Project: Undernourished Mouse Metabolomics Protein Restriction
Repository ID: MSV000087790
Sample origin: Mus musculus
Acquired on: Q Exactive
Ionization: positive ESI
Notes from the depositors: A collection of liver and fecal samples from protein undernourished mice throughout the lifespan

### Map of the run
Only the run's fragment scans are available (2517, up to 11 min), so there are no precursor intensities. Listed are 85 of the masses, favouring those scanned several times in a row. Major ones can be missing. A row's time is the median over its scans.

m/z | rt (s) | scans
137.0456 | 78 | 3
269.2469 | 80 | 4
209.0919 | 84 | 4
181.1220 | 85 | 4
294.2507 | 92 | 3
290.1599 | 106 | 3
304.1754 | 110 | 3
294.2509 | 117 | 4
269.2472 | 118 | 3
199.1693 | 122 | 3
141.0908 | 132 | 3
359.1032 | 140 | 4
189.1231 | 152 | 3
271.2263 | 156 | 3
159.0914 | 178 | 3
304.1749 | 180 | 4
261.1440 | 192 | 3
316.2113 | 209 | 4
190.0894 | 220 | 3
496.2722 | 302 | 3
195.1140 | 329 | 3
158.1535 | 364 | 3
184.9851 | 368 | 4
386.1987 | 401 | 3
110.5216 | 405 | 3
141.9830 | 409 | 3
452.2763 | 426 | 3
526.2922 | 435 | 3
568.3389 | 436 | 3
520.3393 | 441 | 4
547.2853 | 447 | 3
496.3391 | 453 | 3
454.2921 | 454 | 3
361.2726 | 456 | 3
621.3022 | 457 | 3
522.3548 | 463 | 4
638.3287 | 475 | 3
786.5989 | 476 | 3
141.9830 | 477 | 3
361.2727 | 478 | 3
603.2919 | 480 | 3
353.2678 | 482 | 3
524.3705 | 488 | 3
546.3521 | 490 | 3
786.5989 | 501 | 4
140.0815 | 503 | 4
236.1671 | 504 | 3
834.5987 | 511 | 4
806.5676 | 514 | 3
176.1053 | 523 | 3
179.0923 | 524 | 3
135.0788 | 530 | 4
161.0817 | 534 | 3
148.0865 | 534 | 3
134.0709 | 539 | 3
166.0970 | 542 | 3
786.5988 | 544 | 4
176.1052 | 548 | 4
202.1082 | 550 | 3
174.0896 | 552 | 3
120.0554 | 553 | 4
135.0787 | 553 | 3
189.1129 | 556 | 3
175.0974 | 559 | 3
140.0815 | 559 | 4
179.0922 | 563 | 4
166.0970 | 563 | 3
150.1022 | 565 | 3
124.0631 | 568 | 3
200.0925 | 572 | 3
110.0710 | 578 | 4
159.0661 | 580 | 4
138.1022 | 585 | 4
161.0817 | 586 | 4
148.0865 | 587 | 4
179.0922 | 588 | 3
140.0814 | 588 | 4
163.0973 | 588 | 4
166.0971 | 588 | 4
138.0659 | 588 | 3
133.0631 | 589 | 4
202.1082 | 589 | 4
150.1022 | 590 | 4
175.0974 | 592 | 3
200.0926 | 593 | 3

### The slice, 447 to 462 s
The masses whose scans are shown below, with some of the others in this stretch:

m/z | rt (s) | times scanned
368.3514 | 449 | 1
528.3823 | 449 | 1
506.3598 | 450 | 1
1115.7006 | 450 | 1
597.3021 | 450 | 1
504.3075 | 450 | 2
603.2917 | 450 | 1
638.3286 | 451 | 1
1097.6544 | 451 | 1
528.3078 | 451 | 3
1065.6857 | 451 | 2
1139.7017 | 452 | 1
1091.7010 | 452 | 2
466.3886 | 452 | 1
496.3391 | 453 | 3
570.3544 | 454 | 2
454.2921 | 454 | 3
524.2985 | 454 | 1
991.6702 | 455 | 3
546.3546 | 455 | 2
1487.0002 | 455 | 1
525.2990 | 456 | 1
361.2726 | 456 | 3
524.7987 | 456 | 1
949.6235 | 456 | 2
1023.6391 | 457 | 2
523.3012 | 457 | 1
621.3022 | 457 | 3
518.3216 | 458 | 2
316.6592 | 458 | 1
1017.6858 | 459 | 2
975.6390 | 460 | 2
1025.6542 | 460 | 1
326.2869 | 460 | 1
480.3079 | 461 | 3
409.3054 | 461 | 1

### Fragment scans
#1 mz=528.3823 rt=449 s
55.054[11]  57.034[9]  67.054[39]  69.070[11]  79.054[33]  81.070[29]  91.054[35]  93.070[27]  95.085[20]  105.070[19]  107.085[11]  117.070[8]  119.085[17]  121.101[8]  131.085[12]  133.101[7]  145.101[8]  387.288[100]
C27H51N4O6+; most likely C27H50N4O6 as [M+H]+. No structure assigned. Class: Carboxylic acids and derivatives. What was isolated is the M+1 isotope of that ion.

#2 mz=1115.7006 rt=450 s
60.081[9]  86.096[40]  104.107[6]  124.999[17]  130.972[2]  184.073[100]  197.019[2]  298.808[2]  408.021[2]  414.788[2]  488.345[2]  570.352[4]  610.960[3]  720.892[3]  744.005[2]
Small ions: 104.107 C5H14NO+, 86.096 C5H12N+, 60.081 C3H10N+.

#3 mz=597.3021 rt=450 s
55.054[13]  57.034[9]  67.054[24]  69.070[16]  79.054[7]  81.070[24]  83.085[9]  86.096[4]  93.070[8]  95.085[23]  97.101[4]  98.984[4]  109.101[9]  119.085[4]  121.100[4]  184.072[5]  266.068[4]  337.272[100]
A weak lead: LPI 18:2, C27H49O12P, [M+H]+.
Peaks: 55.054 C4H7+; 57.034 C3H5O+; 67.054 C5H7+; 69.070 C5H9+; 79.054 C6H7+; 81.070 C6H9+; 83.085 C6H11+; 93.070 C7H9+; 95.085 C7H11+; 109.101 C8H13+; 121.100 C9H13+; 337.272 C21H37O3+

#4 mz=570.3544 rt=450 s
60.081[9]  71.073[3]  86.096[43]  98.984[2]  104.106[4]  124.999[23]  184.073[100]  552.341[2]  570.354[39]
Fragments are those of a lysophosphatidylcholine. Mass fits LPC 22:5, C30H52NO7P, as [M+H]+. Double-bond position and branching are not determined.
Peaks: 60.081 C3H10N+; 86.096 C5H12N+; 104.106 C5H14NO+; 124.999 C2H6O4P+; 184.073 C5H15NO4P+; 570.354 C30H53NO7P+ precursor

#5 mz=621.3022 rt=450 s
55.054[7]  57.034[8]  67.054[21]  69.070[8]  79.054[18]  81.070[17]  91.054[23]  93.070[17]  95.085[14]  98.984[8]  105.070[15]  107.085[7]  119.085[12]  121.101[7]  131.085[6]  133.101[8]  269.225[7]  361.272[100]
A weak lead: LPI 20:4, C29H49O12P, [M+H]+.
Peaks: 55.054 C4H7+; 57.034 C3H5O+; 67.054 C5H7+; 69.070 C5H9+; 79.054 C6H7+; 81.070 C6H9+; 91.054 C7H7+; 93.070 C7H9+; 95.085 C7H11+; 98.984 H4O4P+; 105.070 C8H9+; 107.085 C8H11+; 119.085 C9H11+; 121.101 C9H13+; 131.085 C10H11+; 133.101 C10H13+; 269.225 C20H29+; 361.272 C23H37O3+

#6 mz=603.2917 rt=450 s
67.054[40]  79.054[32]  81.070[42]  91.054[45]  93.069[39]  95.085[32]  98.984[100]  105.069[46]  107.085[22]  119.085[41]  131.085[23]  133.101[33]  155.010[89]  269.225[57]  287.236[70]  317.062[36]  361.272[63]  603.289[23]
Best ion formula, uncertain: C29H48O11P+.
Peaks: 67.054 C5H7+; 79.054 C6H7+; 81.070 C6H9+; 91.054 C7H7+; 93.069 C7H9+; 95.085 C7H11+; 98.984 H4O4P+; 105.069 C8H9+; 107.085 C8H11+; 119.085 C9H11+; 131.085 C10H11+; 133.101 C10H13+; 155.010 C3H8O5P+; 269.225 C20H29+; 287.236 C20H31O+; 317.062 C9H18O10P+; 361.272 C23H37O3+; 603.289 C29H48O11P+ precursor

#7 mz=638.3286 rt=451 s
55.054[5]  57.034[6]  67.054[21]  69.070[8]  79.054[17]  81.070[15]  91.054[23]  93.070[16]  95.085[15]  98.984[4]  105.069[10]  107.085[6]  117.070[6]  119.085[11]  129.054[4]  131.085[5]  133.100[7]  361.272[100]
A weak lead: LPI 20:4, C29H49O12P, [M+NH4]+.
Peaks: 55.054 C4H7+; 57.034 C3H5O+; 67.054 C5H7+; 69.070 C5H9+; 79.054 C6H7+; 81.070 C6H9+; 91.054 C7H7+; 93.070 C7H9+; 95.085 C7H11+; 98.984 H4O4P+; 105.069 C8H9+; 107.085 C8H11+; 117.070 C9H9+; 119.085 C9H11+; 129.054 C6H9O3+; 131.085 C10H11+; 133.100 C10H13+; 361.272 C23H37O3+

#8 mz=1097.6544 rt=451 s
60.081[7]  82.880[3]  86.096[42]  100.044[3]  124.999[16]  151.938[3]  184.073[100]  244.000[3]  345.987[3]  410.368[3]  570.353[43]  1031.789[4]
Small ions: 86.096 C5H12N+, 60.081 C3H10N+.

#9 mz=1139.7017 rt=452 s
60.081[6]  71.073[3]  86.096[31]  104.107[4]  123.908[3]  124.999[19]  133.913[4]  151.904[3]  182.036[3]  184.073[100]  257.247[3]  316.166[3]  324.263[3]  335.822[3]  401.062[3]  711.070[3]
Elutes with scan 4, and the two masses fit one molecule, C30H52NO7P, as [M+H]+ there and [2M+H]+ here. So this ion is probably C60H105N2O14P2+.
Peaks: 60.081 C3H10N+; 86.096 C5H12N+; 104.107 C5H14NO+; 124.999 C2H6O4P+; 184.073 C5H15NO4P+

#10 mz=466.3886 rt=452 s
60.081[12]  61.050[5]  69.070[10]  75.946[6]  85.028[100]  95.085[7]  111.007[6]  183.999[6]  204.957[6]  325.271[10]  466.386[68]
A weak lead: CAR 21:2, C28H51NO4, [M+H]+.
Peaks: 60.081 C3H10N+; 69.070 C5H9+; 85.028 C4H5O2+; 95.085 C7H11+; 111.007 C5H3O3+; 466.386 C28H52NO4+ precursor

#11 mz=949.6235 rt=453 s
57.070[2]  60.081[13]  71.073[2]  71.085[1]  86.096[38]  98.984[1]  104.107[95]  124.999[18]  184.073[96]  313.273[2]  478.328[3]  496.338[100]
Small ions: 104.107 C5H14NO+, 86.096 C5H12N+, 60.081 C3H10N+.

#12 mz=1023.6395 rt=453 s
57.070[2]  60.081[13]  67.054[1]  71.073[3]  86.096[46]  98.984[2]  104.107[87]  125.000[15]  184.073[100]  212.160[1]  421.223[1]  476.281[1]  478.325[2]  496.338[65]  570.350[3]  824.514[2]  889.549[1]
Small ions: 104.107 C5H14NO+, 86.096 C5H12N+, 60.081 C3H10N+.

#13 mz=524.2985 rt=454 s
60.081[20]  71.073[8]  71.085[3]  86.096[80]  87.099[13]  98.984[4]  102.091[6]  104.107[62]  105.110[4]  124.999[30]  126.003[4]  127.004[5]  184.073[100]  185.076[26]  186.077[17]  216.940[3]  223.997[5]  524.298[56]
A weak lead: PC 16:1;O, C24H46NO9P, [M+H]+.
Peaks: 60.081 C3H10N+; 86.096 C5H12N+; 102.091 C5H12NO+; 104.107 C5H14NO+; 124.999 C2H6O4P+; 184.073 C5H15NO4P+; 524.298 C24H47NO9P+ precursor

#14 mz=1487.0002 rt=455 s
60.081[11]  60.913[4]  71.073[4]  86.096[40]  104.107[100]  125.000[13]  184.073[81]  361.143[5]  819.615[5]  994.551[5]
Small ions: 104.107 C5H14NO+, 86.096 C5H12N+, 60.081 C3H10N+.

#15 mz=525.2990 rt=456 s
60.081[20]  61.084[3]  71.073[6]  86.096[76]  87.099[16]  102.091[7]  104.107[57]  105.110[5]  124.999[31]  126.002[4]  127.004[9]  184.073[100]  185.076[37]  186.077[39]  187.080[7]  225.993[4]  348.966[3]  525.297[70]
A weak lead: PC 16:1;O, C24H46NO9P, [M+H]+. What was isolated is the M+1 isotope of that ion.

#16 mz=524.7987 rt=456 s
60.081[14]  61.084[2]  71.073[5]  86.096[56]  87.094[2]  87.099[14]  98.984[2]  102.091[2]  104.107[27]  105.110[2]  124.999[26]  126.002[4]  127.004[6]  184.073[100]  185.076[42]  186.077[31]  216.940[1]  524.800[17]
Small ions: 104.107 C5H14NO+, 86.096 C5H12N+, 60.081 C3H10N+.

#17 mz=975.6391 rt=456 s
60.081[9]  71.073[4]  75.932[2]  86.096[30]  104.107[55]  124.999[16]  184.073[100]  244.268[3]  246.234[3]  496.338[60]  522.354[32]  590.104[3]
Small ions: 104.107 C5H14NO+, 86.096 C5H12N+, 60.081 C3H10N+.

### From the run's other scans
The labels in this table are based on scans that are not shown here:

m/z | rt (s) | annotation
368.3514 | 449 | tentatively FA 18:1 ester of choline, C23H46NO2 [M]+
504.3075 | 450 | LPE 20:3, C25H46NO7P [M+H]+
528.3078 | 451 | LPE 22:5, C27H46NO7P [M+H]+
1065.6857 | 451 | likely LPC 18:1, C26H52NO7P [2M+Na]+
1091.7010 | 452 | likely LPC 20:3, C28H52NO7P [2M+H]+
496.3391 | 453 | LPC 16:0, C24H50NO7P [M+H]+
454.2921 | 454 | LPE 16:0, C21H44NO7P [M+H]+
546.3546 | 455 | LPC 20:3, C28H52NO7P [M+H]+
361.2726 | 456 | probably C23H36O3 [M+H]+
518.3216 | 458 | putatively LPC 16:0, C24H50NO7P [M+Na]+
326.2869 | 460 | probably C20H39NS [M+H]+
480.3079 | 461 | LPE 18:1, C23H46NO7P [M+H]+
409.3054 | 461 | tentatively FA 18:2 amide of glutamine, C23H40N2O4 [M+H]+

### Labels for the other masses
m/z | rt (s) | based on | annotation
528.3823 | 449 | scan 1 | perhaps an isotope peak of C27H51N4O6+
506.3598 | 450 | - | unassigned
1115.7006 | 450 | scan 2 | unassigned
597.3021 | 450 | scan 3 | tentatively LPI 18:2, C27H49O12P [M+H]+
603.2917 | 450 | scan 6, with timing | probably [M+H-H2O]+ of the molecule that gives 638.3286 (tentatively LPI 20:4)
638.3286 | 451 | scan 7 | tentatively LPI 20:4, C29H49O12P [M+NH4]+
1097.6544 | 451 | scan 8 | unassigned
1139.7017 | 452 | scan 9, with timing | probably [2M+H]+ of the molecule that gives 570.3544 (LPC 22:5)
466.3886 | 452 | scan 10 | tentatively CAR 21:2, C28H51NO4 [M+H]+
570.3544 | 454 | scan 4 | LPC 22:5, C30H52NO7P [M+H]+
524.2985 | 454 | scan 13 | tentatively PC 16:1;O, C24H46NO9P [M+H]+
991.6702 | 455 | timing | probably [2M+H]+ of the molecule that gives 496.3391 (LPC 16:0)
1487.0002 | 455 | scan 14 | unassigned
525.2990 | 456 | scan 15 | perhaps an isotope peak of C24H47NO9P+
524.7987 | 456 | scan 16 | unassigned
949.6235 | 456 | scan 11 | unassigned
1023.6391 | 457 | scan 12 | unassigned
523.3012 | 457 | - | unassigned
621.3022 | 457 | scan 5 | tentatively LPI 20:4, C29H49O12P [M+H]+
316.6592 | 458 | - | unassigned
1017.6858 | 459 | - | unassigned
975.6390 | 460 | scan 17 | unassigned
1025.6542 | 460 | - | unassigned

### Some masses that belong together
- At 451 s, 2 masses probably come from one molecule, tentatively LPI 20:4 (C29H49O12P): 638.3286 [M+NH4]+ and 603.2917 [M+H-H2O]+.
- At 453 s, 2 masses probably come from one molecule, LPC 16:0 (C24H50NO7P): 496.3391 [M+H]+ and 991.6702 [2M+H]+.
- At 454 s, 2 masses probably come from one molecule, LPC 22:5 (C30H52NO7P): 570.3544 [M+H]+ and 1139.7017 [2M+H]+.